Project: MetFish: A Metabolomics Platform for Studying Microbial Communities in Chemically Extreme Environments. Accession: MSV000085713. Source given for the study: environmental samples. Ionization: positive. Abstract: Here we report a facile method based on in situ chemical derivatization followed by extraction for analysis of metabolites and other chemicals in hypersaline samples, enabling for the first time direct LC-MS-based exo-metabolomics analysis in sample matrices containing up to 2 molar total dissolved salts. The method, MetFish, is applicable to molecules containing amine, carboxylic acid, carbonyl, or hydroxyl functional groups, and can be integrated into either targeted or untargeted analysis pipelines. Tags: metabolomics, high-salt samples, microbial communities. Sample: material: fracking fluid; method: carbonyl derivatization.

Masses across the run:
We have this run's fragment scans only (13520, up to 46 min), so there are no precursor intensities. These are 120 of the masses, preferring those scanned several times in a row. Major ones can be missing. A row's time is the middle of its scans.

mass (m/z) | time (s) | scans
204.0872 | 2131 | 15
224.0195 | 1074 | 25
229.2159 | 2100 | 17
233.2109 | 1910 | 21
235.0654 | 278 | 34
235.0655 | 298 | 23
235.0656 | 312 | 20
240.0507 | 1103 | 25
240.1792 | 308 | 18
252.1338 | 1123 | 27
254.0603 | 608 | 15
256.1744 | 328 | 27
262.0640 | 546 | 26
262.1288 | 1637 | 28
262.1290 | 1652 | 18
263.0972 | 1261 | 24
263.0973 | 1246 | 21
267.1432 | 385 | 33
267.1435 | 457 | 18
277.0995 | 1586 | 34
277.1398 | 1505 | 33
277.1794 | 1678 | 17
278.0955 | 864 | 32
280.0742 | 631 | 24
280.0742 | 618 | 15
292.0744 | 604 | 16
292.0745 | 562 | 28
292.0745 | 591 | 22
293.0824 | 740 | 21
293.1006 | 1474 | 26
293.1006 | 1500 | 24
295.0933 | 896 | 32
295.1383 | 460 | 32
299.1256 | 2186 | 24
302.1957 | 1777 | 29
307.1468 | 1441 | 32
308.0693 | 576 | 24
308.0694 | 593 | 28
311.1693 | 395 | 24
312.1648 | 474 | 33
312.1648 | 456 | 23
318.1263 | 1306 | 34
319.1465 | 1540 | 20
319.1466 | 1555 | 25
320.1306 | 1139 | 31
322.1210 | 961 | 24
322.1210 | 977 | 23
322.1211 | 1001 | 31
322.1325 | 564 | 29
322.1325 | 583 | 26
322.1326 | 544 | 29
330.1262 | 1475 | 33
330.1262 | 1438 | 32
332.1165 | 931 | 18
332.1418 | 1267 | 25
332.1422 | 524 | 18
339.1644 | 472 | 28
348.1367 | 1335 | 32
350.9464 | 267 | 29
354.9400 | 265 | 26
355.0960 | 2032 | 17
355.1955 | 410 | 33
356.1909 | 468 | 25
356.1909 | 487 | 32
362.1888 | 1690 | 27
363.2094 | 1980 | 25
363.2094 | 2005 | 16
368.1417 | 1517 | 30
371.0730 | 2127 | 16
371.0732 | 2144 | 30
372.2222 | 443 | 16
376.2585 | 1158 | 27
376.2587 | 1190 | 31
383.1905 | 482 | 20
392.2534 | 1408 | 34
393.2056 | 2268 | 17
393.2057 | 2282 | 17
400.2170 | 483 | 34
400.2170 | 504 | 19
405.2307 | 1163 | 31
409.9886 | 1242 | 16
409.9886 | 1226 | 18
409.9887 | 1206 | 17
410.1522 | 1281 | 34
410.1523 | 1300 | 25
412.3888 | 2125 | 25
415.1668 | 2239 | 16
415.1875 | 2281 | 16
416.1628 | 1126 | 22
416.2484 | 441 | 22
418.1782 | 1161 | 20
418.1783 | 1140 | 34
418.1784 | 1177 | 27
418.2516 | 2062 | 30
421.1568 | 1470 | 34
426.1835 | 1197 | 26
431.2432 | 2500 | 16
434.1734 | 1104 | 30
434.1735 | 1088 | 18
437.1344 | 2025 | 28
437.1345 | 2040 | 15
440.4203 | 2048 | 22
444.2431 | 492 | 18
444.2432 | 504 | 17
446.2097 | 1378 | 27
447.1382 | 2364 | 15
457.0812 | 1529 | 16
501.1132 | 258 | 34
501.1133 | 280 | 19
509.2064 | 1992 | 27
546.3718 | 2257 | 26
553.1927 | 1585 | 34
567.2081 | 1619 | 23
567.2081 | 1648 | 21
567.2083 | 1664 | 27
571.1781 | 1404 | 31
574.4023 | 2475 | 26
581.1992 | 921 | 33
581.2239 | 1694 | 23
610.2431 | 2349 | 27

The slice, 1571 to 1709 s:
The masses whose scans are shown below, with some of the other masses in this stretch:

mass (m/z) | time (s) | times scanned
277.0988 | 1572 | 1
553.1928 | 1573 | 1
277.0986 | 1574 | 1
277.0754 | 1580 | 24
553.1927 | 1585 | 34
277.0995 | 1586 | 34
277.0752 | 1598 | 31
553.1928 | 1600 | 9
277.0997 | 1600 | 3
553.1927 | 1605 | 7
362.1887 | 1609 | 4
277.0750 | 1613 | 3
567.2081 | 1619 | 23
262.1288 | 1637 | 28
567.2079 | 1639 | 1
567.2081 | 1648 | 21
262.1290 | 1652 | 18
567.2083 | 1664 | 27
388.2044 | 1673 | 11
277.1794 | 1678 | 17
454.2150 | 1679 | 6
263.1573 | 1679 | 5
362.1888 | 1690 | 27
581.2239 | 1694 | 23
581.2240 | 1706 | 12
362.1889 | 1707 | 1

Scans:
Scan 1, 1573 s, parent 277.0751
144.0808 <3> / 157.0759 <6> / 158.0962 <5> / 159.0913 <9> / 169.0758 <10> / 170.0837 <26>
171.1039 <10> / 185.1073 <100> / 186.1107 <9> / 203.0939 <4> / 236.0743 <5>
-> Reads as calcium adduct ion (CaC14H13N4+). (p = 0.53)

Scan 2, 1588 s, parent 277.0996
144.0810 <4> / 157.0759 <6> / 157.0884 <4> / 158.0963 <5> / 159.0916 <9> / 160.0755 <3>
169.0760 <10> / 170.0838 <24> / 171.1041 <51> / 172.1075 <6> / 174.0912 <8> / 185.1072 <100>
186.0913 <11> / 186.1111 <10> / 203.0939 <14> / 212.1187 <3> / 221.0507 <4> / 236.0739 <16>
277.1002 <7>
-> Tentative composition C14H17N2O2S+. This ion alone may not settle the call. (p = 0.81).
Peak assignments:
  186.0913 C12H12NO+
  185.1072 C12H13N2+
  169.0760 C11H9N2+
  159.0916 C10H11N2+
  158.0963 C11H12N+
  157.0759 C10H9N2+
  144.0810 C10H10N+

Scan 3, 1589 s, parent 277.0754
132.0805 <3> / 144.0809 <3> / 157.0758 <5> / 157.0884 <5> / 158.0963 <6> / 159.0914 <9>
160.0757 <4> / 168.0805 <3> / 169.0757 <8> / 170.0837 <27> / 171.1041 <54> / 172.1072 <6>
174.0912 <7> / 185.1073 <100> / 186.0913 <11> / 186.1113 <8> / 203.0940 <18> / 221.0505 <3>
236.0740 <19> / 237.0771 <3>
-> Reads as calcium adduct ion (CaC14H13N4+). (p = 0.53)

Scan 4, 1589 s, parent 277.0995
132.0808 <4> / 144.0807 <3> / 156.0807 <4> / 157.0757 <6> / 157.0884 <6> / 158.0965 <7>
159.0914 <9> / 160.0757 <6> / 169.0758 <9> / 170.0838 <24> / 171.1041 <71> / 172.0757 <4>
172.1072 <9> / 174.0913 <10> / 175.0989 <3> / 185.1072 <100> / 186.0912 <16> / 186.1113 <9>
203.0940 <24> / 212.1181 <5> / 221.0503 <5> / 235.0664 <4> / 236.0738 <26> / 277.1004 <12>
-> Tentative composition C14H17N2O2S+. This ion alone may not settle the call. (p = 0.80).
Peak assignments:
  186.0912 C12H12NO+
  185.1072 C12H13N2+
  172.0757 C11H10NO+
  169.0758 C11H9N2+
  160.0757 C10H10NO+
  159.0914 C10H11N2+
  158.0965 C11H12N+
  157.0757 C10H9N2+

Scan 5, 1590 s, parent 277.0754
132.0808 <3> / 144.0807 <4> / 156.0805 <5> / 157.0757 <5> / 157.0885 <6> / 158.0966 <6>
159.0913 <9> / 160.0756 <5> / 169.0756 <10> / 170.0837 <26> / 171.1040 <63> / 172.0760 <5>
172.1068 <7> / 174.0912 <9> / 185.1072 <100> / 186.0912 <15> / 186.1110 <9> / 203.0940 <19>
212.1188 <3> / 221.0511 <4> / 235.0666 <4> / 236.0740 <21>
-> Reads as calcium adduct ion (CaC14H13N4+). (p = 0.53)

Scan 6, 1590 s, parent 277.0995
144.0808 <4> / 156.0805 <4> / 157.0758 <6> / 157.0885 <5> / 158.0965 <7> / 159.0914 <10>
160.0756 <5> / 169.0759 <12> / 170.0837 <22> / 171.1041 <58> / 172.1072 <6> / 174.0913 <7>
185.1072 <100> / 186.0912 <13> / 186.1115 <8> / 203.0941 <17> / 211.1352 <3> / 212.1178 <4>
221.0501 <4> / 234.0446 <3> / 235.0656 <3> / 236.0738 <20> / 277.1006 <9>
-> Tentative composition C14H17N2O2S+. This ion alone may not settle the call. (p = 0.69).
Peak assignments:
  186.0912 C12H12NO+
  185.1072 C12H13N2+
  169.0759 C11H9N2+
  160.0756 C10H10NO+
  159.0914 C10H11N2+
  158.0965 C11H12N+
  157.0758 C10H9N2+

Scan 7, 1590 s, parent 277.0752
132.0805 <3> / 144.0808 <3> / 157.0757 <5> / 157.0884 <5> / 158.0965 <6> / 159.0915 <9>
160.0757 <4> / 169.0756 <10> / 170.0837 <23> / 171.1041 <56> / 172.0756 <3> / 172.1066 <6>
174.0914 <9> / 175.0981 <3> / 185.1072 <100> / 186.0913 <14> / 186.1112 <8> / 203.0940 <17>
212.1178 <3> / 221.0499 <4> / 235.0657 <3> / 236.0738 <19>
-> Reads as calcium adduct ion (CaC14H13N4+). (p = 0.53)

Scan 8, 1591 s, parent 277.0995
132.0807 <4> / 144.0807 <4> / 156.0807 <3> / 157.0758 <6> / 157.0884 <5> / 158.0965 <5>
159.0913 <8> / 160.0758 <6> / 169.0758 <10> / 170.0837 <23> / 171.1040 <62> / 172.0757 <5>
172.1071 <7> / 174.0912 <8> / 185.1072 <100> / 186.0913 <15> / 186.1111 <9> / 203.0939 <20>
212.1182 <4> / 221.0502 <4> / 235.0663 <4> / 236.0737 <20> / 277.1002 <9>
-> Tentative composition C14H17N2O2S+. This ion alone may not settle the call. (p = 0.75).
Peak assignments:
  186.0913 C12H12NO+
  185.1072 C12H13N2+
  172.0757 C11H10NO+
  169.0758 C11H9N2+
  160.0758 C10H10NO+
  159.0913 C10H11N2+
  158.0965 C11H12N+
  157.0758 C10H9N2+
  144.0807 C10H10N+

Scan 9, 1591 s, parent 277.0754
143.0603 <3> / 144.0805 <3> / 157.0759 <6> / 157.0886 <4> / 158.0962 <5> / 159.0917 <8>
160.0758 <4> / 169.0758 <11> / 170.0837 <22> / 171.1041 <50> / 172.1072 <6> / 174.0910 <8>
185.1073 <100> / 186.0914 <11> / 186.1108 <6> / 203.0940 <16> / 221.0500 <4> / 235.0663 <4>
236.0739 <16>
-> Reads as calcium adduct ion (CaC14H13N4+). (p = 0.53)

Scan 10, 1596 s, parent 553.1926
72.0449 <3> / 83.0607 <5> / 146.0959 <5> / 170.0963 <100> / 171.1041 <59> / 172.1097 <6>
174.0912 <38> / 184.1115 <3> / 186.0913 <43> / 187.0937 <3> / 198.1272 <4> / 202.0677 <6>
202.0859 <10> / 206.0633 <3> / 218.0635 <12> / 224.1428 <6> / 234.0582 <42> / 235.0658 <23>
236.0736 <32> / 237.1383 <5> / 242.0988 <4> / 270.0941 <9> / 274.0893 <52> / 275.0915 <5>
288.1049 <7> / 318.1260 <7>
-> Likely formula C28H32N4O4S2 ([M+H]+, ion C28H33N4O4S2+). (p = 0.90).
Peak assignments:
  235.0658 C10H11N4OS+
  218.0635 C12H12NOS+
  202.0859 C12H12NO2+
  186.0913 C12H12NO+
  146.0959 C10H12N+
  83.0607 C4H7N2+

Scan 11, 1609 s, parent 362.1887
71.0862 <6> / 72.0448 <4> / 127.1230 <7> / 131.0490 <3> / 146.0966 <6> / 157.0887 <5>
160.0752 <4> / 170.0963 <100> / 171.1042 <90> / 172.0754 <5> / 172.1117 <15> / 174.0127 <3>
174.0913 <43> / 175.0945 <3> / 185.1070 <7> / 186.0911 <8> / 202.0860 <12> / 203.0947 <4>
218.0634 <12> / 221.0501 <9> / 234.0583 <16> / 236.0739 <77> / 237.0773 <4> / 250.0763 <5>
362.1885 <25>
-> Tentative composition C19H28N3O2S+. This scan alone may not settle the call. (p = 0.73).
Peak assignments:
  362.1885 C19H28N3O2S+ precursor
  234.0583 C12H12NO2S+
  218.0634 C12H12NOS+
  202.0860 C12H12NO2+
  186.0911 C12H12NO+
  185.1070 C12H13N2+
  172.1117 C12H14N+
  172.0754 C11H10NO+
  146.0966 C10H12N+
  127.1230 C7H15N2+
  71.0862 C5H11+

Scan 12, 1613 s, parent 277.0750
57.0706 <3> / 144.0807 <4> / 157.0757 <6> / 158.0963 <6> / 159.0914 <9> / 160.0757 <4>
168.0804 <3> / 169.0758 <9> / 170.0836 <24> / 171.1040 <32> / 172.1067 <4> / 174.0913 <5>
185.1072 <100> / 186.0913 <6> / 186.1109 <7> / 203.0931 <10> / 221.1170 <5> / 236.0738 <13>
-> Reads as calcium adduct ion (CaC14H13N4+). (p = 0.53)

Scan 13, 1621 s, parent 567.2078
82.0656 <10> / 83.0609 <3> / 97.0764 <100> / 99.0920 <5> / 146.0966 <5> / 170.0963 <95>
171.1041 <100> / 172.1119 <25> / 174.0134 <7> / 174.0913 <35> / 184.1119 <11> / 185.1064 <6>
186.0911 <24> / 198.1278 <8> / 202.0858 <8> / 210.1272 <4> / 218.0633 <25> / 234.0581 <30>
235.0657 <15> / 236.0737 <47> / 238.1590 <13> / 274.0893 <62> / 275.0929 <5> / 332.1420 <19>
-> Likely formula C29H34N4O4S2 ([M+H]+, ion C29H35N4O4S2+). (p = 0.86).
Peak assignments:
  235.0657 C10H11N4OS+
  218.0633 C12H12NOS+
  198.1278 C14H16N+
  186.0911 C12H12NO+
  185.1064 C12H13N2+
  184.1119 C13H14N+
  172.1119 C12H14N+
  146.0966 C10H12N+
  99.0920 C5H11N2+
  97.0764 C5H9N2+
  82.0656 C5H8N+

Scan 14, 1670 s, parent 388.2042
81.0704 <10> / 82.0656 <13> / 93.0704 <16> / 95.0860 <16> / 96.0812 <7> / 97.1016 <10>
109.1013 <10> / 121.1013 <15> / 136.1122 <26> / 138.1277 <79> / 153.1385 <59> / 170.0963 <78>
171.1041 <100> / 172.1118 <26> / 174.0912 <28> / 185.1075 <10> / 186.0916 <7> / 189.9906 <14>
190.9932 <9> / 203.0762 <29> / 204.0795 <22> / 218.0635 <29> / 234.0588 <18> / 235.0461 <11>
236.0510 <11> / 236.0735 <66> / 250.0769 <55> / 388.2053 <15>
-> Likely formula C21H29N3O2S ([M+H]+, ion C21H30N3O2S+). (p = 0.95). Likely class: Naphthalenes.
Peak assignments:
  388.2053 C21H30N3O2S+ precursor
  236.0510 C10H10N3O2S+
  234.0588 C12H12NO2S+
  218.0635 C12H12NOS+
  186.0916 C12H12NO+
  185.1075 C12H13N2+
  172.1118 C12H14N+
  153.1385 C9H17N2+
  138.1277 C9H16N+
  136.1122 C9H14N+
  121.1013 C9H13+
  109.1013 C8H13+
  97.1016 C7H13+
  96.0812 C6H10N+
  95.0860 C7H11+
  93.0704 C7H9+
  82.0656 C5H8N+
  81.0704 C6H9+

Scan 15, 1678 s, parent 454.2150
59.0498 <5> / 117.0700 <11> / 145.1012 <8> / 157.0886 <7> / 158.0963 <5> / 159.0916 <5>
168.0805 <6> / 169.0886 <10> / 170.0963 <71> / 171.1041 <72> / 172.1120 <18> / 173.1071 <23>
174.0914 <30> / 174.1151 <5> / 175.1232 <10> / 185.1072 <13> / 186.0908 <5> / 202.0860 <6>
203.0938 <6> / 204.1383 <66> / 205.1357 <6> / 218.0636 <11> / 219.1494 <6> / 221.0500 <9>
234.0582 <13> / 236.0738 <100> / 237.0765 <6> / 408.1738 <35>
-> Likely formula C25H31N3O3S ([M+H]+, ion C25H32N3O3S+). (p = 0.97). Likely class: Naphthalenes.
Peak assignments:
  408.1738 C23H26N3O2S+
  219.1494 C13H19N2O+
  218.0636 C12H12NOS+
  204.1383 C13H18NO+
  202.0860 C12H12NO2+
  186.0908 C12H12NO+
  185.1072 C12H13N2+
  175.1232 C11H15N2+
  172.1120 C12H14N+
  159.0916 C10H11N2+
  158.0963 C11H12N+
  145.1012 C11H13+
  117.0700 C9H9+
  59.0498 C3H7O+

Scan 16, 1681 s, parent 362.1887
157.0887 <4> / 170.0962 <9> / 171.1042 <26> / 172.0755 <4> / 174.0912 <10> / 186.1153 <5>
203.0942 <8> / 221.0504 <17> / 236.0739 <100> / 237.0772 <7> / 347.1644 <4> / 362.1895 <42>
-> Likely formula C19H27N3O2S ([M+H]+, ion C19H28N3O2S+). (p = 0.77) Likely class: Naphthalenes.

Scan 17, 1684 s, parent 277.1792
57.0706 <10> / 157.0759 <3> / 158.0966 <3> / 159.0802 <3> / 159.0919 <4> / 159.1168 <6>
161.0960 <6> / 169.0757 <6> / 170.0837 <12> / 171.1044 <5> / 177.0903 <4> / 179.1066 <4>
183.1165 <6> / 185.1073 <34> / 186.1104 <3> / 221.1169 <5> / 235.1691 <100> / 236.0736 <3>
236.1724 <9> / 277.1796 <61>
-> Likely formula C17H24O3 ([M+H]+, ion C17H25O3+). (p = 0.94).
Peak assignments:
  277.1796 C17H25O3+ precursor
  235.1691 C15H23O2+
  221.1169 C13H17O3+
  183.1165 C14H15+
  161.0960 C11H13O+
  159.1168 C12H15+
  57.0706 C4H9+

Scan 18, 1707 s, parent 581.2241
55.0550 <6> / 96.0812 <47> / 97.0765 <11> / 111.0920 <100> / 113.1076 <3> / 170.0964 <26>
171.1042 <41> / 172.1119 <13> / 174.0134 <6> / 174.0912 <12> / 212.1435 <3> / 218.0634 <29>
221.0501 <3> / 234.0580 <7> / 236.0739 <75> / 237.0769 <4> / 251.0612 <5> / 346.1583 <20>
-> Likely formula C30H36N4O4S2 ([M+H]+, ion C30H37N4O4S2+). (p = 0.81).
Peak assignments:
  218.0634 C12H12NOS+
  172.1119 C12H14N+
  111.0920 C6H11N2+
  97.0765 C5H9N2+
  96.0812 C6H10N+
  55.0550 C4H7+

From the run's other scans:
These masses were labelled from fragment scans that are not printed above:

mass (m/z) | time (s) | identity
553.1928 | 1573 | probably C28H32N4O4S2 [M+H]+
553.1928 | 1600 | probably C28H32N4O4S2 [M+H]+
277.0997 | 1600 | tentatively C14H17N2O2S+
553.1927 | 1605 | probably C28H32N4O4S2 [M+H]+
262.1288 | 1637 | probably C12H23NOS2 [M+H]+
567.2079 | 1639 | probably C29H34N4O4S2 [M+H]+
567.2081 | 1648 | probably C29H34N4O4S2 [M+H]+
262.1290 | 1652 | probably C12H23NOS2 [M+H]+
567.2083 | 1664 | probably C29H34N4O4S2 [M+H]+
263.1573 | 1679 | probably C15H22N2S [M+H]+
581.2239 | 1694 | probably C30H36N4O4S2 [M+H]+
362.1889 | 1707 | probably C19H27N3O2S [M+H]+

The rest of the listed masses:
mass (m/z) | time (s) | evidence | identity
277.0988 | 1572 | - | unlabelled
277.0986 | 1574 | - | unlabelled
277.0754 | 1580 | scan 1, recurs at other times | probably a calcium adduct ion (perhaps background, or a peak's tail)
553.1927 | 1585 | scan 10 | probably C28H32N4O4S2 [M+H]+
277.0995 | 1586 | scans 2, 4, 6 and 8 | tentatively C14H17N2O2S+
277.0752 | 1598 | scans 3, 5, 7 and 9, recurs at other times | probably a calcium adduct ion (perhaps background, or a peak's tail)
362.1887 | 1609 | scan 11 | tentatively C19H28N3O2S+
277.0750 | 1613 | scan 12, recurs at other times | probably a calcium adduct ion (perhaps background, or a peak's tail)
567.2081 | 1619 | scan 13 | probably C29H34N4O4S2 [M+H]+
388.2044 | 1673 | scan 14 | probably C21H29N3O2S [M+H]+
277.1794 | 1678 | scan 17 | probably C17H24O3 [M+H]+
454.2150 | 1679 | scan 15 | probably C25H31N3O3S [M+H]+
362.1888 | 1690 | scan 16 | probably C19H27N3O2S [M+H]+
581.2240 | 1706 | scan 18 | probably C30H36N4O4S2 [M+H]+